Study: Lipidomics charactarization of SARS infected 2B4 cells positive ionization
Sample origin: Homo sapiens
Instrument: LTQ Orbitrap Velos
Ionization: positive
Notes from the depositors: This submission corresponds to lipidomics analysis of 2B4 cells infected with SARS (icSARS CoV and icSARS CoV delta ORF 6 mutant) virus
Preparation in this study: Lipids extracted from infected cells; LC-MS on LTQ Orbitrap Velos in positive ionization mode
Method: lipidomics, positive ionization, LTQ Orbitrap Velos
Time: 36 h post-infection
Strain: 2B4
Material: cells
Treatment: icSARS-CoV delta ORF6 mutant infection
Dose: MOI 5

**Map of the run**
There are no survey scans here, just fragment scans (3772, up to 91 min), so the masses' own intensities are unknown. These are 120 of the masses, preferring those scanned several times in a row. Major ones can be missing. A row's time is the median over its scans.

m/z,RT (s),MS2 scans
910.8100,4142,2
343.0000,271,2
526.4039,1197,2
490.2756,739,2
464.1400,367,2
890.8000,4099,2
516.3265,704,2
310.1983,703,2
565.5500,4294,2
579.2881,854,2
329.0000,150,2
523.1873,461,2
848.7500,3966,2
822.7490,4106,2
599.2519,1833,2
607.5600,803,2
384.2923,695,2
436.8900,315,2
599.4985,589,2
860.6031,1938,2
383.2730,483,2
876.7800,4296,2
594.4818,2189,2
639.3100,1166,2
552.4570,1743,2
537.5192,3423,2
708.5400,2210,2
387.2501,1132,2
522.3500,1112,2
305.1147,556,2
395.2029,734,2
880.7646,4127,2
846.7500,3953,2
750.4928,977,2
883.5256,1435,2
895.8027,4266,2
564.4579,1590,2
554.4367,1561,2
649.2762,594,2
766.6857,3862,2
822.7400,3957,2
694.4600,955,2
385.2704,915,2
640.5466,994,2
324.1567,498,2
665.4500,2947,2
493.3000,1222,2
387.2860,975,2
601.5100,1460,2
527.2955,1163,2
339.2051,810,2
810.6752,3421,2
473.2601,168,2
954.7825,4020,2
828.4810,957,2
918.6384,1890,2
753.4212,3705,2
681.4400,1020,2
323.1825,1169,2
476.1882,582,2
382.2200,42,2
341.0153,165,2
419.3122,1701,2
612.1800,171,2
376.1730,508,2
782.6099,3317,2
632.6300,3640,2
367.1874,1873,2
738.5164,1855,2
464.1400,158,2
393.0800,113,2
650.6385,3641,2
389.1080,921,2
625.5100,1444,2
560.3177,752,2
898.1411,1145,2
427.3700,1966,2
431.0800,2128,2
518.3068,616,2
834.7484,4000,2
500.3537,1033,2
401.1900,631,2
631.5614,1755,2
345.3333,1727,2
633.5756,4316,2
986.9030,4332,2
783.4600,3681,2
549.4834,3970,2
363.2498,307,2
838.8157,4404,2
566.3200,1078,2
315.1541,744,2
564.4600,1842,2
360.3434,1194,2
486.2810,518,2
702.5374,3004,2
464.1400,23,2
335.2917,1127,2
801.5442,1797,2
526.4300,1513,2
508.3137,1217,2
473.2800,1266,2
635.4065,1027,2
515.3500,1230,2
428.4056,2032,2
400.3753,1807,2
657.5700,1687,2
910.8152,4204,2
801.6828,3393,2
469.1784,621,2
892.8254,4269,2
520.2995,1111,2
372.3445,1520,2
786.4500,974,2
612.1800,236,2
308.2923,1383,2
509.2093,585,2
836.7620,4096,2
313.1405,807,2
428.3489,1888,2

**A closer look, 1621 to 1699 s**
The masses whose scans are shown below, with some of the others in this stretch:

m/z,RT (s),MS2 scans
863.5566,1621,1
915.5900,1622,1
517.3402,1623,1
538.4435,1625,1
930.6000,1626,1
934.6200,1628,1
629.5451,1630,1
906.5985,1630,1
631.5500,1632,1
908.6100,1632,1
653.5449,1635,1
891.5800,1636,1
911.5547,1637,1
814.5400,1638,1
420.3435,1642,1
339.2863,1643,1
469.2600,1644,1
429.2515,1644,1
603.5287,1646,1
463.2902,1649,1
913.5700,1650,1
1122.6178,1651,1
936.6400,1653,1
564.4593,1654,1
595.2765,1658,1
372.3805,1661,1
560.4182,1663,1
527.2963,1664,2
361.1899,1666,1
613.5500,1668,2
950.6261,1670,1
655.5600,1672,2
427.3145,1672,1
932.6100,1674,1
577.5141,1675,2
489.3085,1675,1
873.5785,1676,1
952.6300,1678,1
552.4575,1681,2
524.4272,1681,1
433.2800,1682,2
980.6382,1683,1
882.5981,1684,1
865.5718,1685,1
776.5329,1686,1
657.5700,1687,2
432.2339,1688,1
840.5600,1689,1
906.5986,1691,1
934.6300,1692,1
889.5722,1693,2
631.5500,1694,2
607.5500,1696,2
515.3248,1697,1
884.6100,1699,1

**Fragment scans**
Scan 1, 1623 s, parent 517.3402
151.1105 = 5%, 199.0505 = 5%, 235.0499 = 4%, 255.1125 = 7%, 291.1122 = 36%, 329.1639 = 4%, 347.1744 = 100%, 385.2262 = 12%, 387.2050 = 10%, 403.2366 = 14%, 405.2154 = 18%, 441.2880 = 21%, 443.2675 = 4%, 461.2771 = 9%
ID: Peaks explained: 405.2154 C23H34O4P+, 403.2366 C24H36O3P+, 347.1744 C20H28O3P+, 291.1122 C16H20O3P+. Tentative composition C31H50O4P+. Estimated probability 0.55.

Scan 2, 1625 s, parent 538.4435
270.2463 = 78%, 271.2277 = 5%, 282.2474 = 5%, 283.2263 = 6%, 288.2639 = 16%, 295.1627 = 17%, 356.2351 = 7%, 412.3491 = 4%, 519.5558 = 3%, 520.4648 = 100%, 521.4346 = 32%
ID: Tentative composition C32H60NO5+. A better scan would help confirm this.

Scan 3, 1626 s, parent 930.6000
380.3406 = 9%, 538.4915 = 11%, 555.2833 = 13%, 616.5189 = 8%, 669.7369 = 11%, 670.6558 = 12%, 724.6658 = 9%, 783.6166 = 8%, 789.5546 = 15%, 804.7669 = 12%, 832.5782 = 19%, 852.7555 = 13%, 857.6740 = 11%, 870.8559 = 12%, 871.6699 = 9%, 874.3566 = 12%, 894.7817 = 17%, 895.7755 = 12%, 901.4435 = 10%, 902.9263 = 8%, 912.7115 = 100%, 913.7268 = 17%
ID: Tentative composition C49H89NO13P+. Much of the strong signal is not assigned to this ion.

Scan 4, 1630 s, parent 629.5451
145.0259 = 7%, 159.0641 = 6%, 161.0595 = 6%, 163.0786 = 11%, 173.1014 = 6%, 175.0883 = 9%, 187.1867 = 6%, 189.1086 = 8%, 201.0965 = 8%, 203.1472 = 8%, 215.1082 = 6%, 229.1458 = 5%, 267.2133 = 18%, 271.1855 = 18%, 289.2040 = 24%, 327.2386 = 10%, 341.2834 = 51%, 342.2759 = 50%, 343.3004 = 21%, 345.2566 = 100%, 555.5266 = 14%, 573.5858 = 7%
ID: Tentative composition C41H73O4+.

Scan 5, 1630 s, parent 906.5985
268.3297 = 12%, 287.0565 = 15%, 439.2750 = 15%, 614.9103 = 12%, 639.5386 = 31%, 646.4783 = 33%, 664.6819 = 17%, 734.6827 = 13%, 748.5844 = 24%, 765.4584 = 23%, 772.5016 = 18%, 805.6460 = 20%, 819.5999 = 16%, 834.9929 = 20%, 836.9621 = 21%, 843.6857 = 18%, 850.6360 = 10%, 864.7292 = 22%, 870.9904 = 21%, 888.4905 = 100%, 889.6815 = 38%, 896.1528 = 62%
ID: Tentative composition C47H89NO13P+. Another ion of the same compound would help confirm this. Much of the strong signal is not assigned to this ion.

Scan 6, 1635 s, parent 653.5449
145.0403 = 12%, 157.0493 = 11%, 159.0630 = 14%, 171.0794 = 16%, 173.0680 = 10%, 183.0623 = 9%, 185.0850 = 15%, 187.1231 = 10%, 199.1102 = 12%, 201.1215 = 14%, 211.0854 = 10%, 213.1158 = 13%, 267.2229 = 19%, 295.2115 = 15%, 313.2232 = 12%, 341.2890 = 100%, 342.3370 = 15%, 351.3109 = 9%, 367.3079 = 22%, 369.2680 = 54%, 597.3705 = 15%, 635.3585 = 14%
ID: Composition C43H73O4+; not identified further. A better scan would help confirm this. Much of the strong signal is not assigned to this ion.

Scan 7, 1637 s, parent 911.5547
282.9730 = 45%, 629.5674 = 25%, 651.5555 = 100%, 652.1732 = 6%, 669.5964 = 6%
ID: Likely the lipid PI 38:3 (C47H85O13P, [M+Na]+). A better scan would help confirm this. Estimated probability 0.72.

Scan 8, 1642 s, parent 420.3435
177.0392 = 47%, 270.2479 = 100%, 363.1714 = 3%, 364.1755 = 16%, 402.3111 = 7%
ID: Tentative composition C26H46NO3+. A better scan would help confirm this. Much of the strong signal is not assigned to this ion.

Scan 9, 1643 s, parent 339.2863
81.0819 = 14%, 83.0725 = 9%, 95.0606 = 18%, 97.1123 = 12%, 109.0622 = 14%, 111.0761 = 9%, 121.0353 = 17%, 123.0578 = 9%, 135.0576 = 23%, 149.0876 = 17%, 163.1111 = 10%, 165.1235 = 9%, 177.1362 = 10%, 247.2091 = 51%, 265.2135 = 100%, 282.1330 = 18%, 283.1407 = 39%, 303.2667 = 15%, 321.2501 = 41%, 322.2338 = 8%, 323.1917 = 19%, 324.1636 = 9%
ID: Tentative composition C21H39O3+. Much of the strong signal is not assigned to this ion.

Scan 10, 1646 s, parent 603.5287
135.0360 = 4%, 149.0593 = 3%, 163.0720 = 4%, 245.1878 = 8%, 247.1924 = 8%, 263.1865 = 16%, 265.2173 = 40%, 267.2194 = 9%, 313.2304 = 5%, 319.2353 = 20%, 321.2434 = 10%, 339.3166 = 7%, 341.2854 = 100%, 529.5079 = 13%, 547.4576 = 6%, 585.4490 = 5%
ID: Composition C39H71O4+; not identified further. A better scan would help confirm this.

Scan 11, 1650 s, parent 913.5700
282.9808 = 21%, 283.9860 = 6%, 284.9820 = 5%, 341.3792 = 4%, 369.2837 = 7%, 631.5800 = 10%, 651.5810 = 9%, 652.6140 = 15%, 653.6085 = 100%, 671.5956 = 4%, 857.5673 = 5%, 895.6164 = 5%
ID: A weak lead: PI 40:5, C49H85O13P, [M+H]+. A better scan would help confirm this. Estimated probability 0.66.

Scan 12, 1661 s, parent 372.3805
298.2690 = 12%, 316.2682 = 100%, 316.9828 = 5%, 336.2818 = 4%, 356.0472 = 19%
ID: Composition C23H50NO2+; not identified further. A better scan would help confirm this. Much of the strong signal is not assigned to this ion.

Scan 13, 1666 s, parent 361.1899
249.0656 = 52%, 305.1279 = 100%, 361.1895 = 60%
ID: Fragments: 305.1279 C17H22O3P+, 249.0656 C13H14O3P+. Tentative composition C21H30O3P+. Estimated probability 0.63.
Chance of each structure for C21H29O3P [M+H]+:
  CC(C)(C)c1ccc(OP(C)(=O)Oc2ccc(C(C)(C)C)cc2)cc1, p=0.19
  CC(C)(C)c1ccccc1OP(C)(=O)Oc1ccccc1C(C)(C)C (in silico), p=0.03
  something else, p=0.78

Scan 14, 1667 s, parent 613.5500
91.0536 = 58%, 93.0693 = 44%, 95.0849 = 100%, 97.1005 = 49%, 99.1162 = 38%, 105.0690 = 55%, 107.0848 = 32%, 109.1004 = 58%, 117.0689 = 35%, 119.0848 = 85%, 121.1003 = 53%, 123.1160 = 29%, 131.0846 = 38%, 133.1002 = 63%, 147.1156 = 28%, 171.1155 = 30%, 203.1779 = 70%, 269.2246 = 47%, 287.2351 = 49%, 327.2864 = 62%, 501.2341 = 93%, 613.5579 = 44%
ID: Tentative composition C41H73O3+. Estimated probability 0.68.
Chance of each structure for C41H72O3 [M+H]+:
  CCCCCC=CCC=CCC=CCC=CCCCC(=O)OC(=O)CCCCCCCCCCCCCCCCCCCC (in silico), p=0.09
  CCCCCC=CCC=CCC=CCC=CCCCC(=O)OCC(=O)CCCCCCCCCCCCCCCCCCC (in silico), p=0.03
  CCCCCC=CCC=CCC=CCC=CCCCC(=O)OCCCCCCCCCCCCCCCCCCCCC=O (in silico), p=0.03
  something else, p=0.85

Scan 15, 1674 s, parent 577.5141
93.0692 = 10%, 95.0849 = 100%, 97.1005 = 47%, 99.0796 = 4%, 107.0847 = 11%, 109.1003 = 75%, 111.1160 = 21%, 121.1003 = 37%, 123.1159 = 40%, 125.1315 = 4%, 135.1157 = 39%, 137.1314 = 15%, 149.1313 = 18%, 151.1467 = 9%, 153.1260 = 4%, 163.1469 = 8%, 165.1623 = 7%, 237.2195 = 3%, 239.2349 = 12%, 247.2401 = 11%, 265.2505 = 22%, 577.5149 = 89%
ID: Composition C37H69O4+; not identified further. Estimated probability 1.00.

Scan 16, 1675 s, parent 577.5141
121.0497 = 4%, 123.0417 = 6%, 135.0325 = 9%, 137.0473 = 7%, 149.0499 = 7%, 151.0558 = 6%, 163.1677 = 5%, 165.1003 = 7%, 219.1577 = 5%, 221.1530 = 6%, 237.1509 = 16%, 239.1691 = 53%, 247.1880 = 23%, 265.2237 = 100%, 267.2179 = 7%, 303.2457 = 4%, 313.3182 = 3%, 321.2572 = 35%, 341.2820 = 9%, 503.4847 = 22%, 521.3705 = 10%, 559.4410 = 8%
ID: Composition C37H69O4+; not identified further. A better scan would help confirm this.

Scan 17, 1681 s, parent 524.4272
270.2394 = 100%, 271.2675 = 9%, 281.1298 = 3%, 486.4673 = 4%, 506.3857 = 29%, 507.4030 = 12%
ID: Tentative composition C31H58NO5+. A better scan would help confirm this. Much of the strong signal is not assigned to this ion.

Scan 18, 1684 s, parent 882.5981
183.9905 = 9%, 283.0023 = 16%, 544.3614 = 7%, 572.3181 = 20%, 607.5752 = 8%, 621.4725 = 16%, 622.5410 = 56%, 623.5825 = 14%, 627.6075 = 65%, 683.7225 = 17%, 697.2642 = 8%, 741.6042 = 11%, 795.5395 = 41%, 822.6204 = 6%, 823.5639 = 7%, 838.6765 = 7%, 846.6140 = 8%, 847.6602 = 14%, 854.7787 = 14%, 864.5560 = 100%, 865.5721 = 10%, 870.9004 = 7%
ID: Tentative composition C45H89NO13P+. Another ion of the same compound would help confirm this.

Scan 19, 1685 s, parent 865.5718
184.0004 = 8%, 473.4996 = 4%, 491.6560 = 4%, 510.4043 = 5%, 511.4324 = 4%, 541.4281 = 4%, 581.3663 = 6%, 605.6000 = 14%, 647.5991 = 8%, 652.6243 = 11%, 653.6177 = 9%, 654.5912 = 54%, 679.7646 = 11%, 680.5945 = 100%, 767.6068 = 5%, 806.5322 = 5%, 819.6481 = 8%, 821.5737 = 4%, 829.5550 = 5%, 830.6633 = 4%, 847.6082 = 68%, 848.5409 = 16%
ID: Composition C45H86O13P+; not identified further. Another ion of the same compound would help confirm this.

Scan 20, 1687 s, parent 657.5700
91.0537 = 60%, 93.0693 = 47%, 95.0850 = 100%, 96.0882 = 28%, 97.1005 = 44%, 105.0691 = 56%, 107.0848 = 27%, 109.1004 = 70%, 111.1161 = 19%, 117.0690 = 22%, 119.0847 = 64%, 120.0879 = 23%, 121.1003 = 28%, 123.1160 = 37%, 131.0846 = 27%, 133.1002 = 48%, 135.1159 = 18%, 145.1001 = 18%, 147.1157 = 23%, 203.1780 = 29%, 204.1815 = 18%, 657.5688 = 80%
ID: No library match. Formula candidates: C38H77N2O6+, score 0.28. By mass alone: 119.0847 C9H11+, 109.1004 C8H13+, 105.0691 C8H9+, 95.0850 C7H11+, 91.0537 C7H7+. Commonly read as 91.0537 (benzyl or tropylium), though other structures fit.

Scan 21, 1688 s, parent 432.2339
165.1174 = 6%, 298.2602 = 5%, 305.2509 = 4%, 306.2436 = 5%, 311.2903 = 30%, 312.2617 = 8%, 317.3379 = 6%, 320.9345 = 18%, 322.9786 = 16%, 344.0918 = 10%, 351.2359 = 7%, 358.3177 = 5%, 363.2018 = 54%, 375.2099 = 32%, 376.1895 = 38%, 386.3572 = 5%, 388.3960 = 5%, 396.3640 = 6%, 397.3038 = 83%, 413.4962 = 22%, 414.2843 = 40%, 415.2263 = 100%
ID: Tentative composition C24H34NO6+. A better scan would help confirm this. Much of the strong signal is not assigned to this ion.

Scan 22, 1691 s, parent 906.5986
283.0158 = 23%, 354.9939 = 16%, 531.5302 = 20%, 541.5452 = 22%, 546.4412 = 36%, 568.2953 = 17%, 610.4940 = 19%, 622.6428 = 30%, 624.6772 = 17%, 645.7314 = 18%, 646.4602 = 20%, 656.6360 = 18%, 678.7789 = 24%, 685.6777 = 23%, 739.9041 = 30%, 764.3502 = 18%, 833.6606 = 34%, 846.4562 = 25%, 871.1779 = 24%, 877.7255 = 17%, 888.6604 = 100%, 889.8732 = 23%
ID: Tentative composition C47H89NO13P+. Another ion of the same compound would help confirm this.

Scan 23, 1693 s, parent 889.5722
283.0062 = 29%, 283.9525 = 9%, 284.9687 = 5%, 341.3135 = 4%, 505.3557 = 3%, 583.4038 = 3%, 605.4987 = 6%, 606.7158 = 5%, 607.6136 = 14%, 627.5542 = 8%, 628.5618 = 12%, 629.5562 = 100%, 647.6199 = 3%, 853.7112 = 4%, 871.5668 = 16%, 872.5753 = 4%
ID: Tentative composition C47H86O13P+. A better scan would help confirm this.

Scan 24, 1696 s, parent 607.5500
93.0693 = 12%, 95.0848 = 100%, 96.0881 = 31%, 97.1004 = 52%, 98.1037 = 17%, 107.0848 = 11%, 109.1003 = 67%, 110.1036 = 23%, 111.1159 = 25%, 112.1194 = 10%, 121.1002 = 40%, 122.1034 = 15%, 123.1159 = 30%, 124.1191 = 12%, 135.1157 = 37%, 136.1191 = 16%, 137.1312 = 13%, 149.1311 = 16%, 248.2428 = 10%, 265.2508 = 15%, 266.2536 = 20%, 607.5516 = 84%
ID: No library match. Formula: undetermined. By mass alone: 135.1157 C10H15+, 121.1002 C9H13+, 109.1003 C8H13+, 97.1004 C7H13+, 95.0848 C7H11+.

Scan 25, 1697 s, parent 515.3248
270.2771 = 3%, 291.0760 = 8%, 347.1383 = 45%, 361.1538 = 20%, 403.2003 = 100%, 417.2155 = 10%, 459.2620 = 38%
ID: Peaks explained: 459.2620 C27H40O4P+, 403.2003 C23H32O4P+, 361.1538 C20H26O4P+, 347.1383 C19H24O4P+. Likely formula C31H47O4P ([M+H]+, ion C31H48O4P+). Estimated probability 0.84.

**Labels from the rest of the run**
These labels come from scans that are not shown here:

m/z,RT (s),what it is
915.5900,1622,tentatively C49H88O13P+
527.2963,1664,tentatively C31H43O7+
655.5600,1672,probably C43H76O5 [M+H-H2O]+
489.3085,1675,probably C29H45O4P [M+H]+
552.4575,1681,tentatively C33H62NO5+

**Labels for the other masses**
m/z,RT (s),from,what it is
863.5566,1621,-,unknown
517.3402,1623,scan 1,tentatively C31H50O4P+
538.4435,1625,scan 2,tentatively C32H60NO5+
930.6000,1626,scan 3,tentatively C49H89NO13P+ (the spectrum may be mixed)
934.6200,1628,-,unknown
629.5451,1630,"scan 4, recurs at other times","tentatively C41H73O4+ (perhaps background, or a peak's tail)"
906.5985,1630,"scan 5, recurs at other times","tentatively C47H89NO13P+ (the spectrum may be mixed) (perhaps background, or a peak's tail)"
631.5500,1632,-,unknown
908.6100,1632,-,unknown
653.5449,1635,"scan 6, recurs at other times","probably C43H73O4+ (the spectrum may be mixed) (perhaps background, or a peak's tail)"
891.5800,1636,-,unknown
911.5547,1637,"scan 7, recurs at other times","likely PI 38:3, C47H85O13P [M+Na]+ (perhaps background, or a peak's tail)"
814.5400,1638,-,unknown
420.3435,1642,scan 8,tentatively C26H46NO3+ (the spectrum may be mixed)
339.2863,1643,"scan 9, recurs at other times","tentatively C21H39O3+ (the spectrum may be mixed) (perhaps background, or a peak's tail)"
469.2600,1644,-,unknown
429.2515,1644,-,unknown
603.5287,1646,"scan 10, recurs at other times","probably C39H71O4+ (perhaps background, or a peak's tail)"
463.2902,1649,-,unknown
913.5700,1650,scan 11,"tentatively PI 40:5, C49H85O13P [M+H]+"
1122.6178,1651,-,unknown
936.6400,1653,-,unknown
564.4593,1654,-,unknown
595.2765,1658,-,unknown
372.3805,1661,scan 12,probably C23H50NO2+ (the spectrum may be mixed)
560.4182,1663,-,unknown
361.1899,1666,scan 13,tentatively C21H30O3P+
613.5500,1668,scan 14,tentatively C41H73O3+
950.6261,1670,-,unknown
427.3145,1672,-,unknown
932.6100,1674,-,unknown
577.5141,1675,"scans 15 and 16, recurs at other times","C37H69O4+ (perhaps background, or a peak's tail)"
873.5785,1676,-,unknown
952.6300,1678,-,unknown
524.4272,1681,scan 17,tentatively C31H58NO5+ (the spectrum may be mixed)
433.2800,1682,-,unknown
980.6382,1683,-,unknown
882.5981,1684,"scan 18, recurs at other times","tentatively C45H89NO13P+ (perhaps background, or a peak's tail)"
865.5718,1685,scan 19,probably C45H86O13P+
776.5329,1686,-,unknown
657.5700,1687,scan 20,unknown
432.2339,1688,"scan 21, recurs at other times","tentatively C24H34NO6+ (the spectrum may be mixed) (perhaps background, or a peak's tail)"
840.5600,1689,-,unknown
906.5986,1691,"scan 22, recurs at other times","tentatively C47H89NO13P+ (perhaps background, or a peak's tail)"
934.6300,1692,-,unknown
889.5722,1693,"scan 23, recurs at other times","tentatively C47H86O13P+ (perhaps background, or a peak's tail)"
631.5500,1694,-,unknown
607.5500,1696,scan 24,unknown
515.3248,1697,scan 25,probably C31H47O4P [M+H]+
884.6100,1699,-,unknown